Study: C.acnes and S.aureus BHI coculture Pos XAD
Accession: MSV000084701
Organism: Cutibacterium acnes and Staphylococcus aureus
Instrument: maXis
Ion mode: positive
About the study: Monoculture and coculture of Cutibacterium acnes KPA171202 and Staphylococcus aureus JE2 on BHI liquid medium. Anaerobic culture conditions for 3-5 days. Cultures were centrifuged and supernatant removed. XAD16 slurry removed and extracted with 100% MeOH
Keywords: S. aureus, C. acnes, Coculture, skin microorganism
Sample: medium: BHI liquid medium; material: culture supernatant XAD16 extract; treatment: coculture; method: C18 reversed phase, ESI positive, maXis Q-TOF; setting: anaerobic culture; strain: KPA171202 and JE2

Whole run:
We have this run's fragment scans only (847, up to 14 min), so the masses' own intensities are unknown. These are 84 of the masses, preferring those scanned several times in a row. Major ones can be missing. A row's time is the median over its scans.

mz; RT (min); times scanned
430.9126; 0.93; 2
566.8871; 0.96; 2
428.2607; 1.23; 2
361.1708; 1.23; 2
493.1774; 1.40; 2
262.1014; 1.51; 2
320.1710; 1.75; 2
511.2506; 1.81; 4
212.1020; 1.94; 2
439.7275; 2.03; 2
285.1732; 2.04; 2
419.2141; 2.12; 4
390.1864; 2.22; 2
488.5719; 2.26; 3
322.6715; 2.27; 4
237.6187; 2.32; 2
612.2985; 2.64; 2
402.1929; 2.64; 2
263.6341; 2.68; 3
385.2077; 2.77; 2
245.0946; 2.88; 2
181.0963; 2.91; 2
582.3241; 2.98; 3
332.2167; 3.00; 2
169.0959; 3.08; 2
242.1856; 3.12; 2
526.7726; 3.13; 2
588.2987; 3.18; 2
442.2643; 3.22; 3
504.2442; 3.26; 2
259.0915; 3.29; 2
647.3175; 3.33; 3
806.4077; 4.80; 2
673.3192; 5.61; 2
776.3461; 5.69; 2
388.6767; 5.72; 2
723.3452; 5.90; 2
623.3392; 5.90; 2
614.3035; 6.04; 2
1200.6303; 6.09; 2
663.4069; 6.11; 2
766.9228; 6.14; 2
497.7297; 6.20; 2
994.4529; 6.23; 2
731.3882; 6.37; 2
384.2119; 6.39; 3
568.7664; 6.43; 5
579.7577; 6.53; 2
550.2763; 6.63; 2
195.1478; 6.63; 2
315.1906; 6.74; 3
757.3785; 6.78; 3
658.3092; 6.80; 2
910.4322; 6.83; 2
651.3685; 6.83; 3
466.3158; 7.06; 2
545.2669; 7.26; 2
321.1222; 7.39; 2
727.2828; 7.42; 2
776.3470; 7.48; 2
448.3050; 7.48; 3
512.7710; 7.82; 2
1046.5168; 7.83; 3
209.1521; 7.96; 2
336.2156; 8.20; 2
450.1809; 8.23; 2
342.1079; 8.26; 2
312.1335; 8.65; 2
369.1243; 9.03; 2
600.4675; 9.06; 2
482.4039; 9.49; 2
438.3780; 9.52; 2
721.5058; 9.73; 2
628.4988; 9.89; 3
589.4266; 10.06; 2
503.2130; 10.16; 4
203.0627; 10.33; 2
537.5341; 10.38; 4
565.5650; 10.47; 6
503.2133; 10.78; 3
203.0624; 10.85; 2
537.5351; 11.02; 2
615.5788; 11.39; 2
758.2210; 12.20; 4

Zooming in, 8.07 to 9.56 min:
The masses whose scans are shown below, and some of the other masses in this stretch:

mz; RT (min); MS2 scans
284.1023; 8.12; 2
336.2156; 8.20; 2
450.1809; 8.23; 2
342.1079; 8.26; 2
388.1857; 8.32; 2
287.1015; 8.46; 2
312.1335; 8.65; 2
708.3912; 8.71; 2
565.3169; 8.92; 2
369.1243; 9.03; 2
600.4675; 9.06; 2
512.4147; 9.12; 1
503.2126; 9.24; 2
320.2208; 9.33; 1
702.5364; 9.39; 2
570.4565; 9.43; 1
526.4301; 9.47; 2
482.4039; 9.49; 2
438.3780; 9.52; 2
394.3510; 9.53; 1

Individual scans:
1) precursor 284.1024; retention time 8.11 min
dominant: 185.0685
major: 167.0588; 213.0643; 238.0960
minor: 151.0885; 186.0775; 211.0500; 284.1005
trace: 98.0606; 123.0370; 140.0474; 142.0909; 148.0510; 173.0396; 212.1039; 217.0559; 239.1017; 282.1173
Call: Fragments: 185.0685 C11H9N2O+, 167.0588 C11H7N2+. Likely formula C15H13N3O3 ([M+H]+, ion C15H14N3O3+).
Candidates for C15H13N3O3 [M+H]+, with the chance of each:
  0.51 2-(9H-pyrido[3,4-b]indole-3-carbonylamino)propanoic acid, CC(NC(=O)c1cc2c(cn1)[nH]c1ccccc12)C(=O)O
  0.08 CC(NC(=O)c1nccc2c1[nH]c1ccccc12)C(=O)O (in silico)
  0.41 not listed

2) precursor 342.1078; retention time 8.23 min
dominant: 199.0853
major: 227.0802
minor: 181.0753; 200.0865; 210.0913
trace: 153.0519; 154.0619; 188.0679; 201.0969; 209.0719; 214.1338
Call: Peaks explained: 227.0802 C13H11N2O2+, 199.0853 C12H11N2O+, 181.0753 C12H9N2+. Likely formula C17H15N3O5 ([M+H]+, ion C17H16N3O5+).
Candidates for C17H15N3O5 [M+H]+, with the chance of each:
  0.22 Cc1nc(C(=O)NC(CC(=O)O)C(=O)O)cc2c1[nH]c1ccccc12 (in silico)
  0.78 not listed

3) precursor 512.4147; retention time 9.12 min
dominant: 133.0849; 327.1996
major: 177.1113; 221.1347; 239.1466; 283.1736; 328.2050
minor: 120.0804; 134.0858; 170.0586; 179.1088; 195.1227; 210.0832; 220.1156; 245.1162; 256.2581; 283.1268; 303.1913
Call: Peaks explained: 327.1996 C14H31O8+, 133.0849 C6H13O3+. Likely formula C26H54O8 ([M+NH4]+, ion C26H58NO8+). Likely class: Organooxygen compounds.
Candidates for C26H54O8 [M+NH4]+, with the chance of each:
  0.38 Dodecylheptaglycol, CCCCCCCCCCCCOCCOCCOCCOCCOCCOCCOCCO
  0.04 CCCCCCCCCCC(C)OCCOCCOCCOCCOCCOCCOCCO (in silico)
  0.04 CCCCCCCC(CCCC)OCCOCCOCCOCCOCCOCCOCCO
  0.54 not listed

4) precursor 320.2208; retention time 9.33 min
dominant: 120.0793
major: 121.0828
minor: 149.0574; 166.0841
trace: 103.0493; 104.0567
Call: Diagnostic: 120.0793 phenylalanine immonium. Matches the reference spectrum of Phe-C10:0. Formula C19H29NO3, ion [M+H]+, structure CCCCCCCCCC(=O)NC(Cc1ccccc1)C(=O)O.

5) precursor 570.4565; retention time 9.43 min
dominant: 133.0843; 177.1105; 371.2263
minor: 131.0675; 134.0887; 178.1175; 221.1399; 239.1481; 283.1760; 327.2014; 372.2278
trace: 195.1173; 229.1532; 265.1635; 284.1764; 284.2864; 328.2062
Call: Fragments: 371.2263 C16H35O9+, 177.1105 C8H17O4+, 133.0843 C6H13O3+. Likely formula C29H60O9 ([M+NH4]+, ion C29H64NO9+). Likely class: Organooxygen compounds.
Candidates for C29H60O9 [M+NH4]+, with the chance of each:
  0.27 CCCCCCCCCCCC(C)OCCOCCOCCOCCOCCOCCOCCOCCO
  0.18 CCCCCCCCCCCCCOCCOCCOCCOCCOCCOCCOCCOCCO
  0.55 not listed

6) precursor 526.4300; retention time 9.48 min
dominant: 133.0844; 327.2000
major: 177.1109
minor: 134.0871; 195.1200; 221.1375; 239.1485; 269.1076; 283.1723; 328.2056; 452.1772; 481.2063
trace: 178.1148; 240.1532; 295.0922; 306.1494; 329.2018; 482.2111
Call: Fragment formulas: 327.2000 C14H31O8+, 283.1723 C12H27O7+, 195.1200 C8H19O5+. Likely formula C27H56O8 ([M+NH4]+, ion C27H60NO8+). Likely class: Organooxygen compounds.
Candidates for C27H56O8 [M+NH4]+, with the chance of each:
  0.17 CCCCCCCCCCCCCOCCOCCOCCOCCOCCOCCOCCO
  0.09 CCCCCCCCCCCC(C)OCCOCCOCCOCCOCCOCCOCCO (in silico)
  0.74 not listed

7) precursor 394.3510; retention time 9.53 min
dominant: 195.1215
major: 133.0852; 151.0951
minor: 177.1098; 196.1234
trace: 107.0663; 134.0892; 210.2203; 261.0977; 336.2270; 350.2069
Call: Assigned ions: 195.1215 C8H19O5+, 151.0951 C6H15O4+. Likely formula C21H44O5 ([M+NH4]+, ion C21H48NO5+). Likely class: Organooxygen compounds.
Candidates for C21H44O5 [M+NH4]+, with the chance of each:
  0.43 2-[2-[2-(2-tridecoxyethoxy)ethoxy]ethoxy]ethanol, CCCCCCCCCCCCCOCCOCCOCCOCCO
  0.03 2-[2-[2-(2-tridecan-7-yloxyethoxy)ethoxy]ethoxy]ethanol, CCCCCCC(CCCCCC)OCCOCCOCCOCCO
  0.03 CCCCCCCCCCCC(C)OCCOCCOCCOCCO (in silico)
  0.51 not listed

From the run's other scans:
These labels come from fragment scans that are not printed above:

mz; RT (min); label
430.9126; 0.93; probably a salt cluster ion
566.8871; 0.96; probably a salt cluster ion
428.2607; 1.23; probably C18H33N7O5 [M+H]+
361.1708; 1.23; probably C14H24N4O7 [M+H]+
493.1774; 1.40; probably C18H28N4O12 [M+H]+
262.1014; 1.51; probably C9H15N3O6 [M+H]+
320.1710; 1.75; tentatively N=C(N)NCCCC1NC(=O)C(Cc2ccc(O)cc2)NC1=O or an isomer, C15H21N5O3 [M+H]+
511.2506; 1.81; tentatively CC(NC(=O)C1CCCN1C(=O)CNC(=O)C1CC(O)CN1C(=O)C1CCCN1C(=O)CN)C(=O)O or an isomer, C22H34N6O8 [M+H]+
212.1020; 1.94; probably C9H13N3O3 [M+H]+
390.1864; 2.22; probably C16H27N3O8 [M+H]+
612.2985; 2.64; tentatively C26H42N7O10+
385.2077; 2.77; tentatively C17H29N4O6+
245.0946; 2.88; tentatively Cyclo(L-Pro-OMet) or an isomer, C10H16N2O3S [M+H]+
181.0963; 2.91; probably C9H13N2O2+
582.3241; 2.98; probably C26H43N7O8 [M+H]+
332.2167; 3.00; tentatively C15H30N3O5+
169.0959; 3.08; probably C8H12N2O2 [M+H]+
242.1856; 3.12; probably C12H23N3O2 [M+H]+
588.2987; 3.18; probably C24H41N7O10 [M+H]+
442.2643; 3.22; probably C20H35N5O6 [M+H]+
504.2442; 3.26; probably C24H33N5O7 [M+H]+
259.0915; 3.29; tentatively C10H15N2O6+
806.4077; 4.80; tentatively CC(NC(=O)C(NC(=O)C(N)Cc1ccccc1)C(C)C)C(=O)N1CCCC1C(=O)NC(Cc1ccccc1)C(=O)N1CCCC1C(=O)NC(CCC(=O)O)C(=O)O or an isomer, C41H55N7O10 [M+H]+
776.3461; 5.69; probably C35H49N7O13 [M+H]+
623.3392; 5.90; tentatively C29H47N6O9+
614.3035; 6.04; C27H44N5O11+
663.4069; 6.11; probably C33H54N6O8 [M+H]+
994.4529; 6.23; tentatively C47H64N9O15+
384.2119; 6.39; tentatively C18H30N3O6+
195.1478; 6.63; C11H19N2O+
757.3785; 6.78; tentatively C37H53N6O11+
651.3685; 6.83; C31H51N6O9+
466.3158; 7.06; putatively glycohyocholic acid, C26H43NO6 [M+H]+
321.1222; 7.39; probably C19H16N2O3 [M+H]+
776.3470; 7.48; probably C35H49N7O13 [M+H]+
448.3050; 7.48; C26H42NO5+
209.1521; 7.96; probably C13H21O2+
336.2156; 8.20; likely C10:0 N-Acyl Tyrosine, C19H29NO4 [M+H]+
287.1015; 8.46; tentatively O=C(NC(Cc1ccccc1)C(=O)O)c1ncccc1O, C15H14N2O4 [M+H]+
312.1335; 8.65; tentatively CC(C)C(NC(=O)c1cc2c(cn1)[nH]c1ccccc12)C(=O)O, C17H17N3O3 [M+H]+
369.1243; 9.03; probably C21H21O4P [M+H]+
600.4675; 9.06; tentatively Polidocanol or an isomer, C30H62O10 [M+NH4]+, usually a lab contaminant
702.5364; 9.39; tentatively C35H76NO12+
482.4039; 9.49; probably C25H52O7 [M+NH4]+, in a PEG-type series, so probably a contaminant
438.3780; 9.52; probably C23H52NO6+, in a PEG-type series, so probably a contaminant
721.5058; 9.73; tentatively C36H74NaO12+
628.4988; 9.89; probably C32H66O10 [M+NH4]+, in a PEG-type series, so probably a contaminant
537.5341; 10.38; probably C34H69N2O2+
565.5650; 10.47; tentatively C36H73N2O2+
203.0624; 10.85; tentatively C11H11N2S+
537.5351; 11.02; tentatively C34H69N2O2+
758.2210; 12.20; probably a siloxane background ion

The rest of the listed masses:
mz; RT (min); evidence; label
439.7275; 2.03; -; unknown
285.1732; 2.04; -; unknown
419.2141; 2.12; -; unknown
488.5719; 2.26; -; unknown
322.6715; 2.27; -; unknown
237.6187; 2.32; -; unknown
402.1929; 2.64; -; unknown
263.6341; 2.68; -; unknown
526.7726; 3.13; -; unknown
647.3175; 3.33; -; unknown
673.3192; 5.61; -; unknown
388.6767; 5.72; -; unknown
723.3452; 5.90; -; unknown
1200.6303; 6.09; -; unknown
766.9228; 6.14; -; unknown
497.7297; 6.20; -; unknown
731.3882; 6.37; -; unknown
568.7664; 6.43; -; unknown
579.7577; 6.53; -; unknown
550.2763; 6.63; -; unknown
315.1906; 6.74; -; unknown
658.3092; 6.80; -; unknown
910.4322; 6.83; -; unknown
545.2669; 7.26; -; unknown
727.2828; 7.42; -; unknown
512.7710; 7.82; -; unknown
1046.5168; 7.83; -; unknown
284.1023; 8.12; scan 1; probably C15H13N3O3 [M+H]+
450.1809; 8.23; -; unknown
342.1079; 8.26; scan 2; probably C17H15N3O5 [M+H]+
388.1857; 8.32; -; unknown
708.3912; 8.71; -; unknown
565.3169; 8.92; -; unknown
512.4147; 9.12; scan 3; probably C26H54O8 [M+NH4]+, in a PEG-type series, so probably a contaminant
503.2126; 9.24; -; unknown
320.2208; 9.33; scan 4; putatively Phe-C10:0, C19H29NO3 [M+H]+
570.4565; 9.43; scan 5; probably C29H60O9 [M+NH4]+, in a PEG-type series, so probably a contaminant
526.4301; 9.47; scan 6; probably C27H56O8 [M+NH4]+, in a PEG-type series, so probably a contaminant
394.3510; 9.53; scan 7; probably C21H44O5 [M+NH4]+, in a PEG-type series, so probably a contaminant
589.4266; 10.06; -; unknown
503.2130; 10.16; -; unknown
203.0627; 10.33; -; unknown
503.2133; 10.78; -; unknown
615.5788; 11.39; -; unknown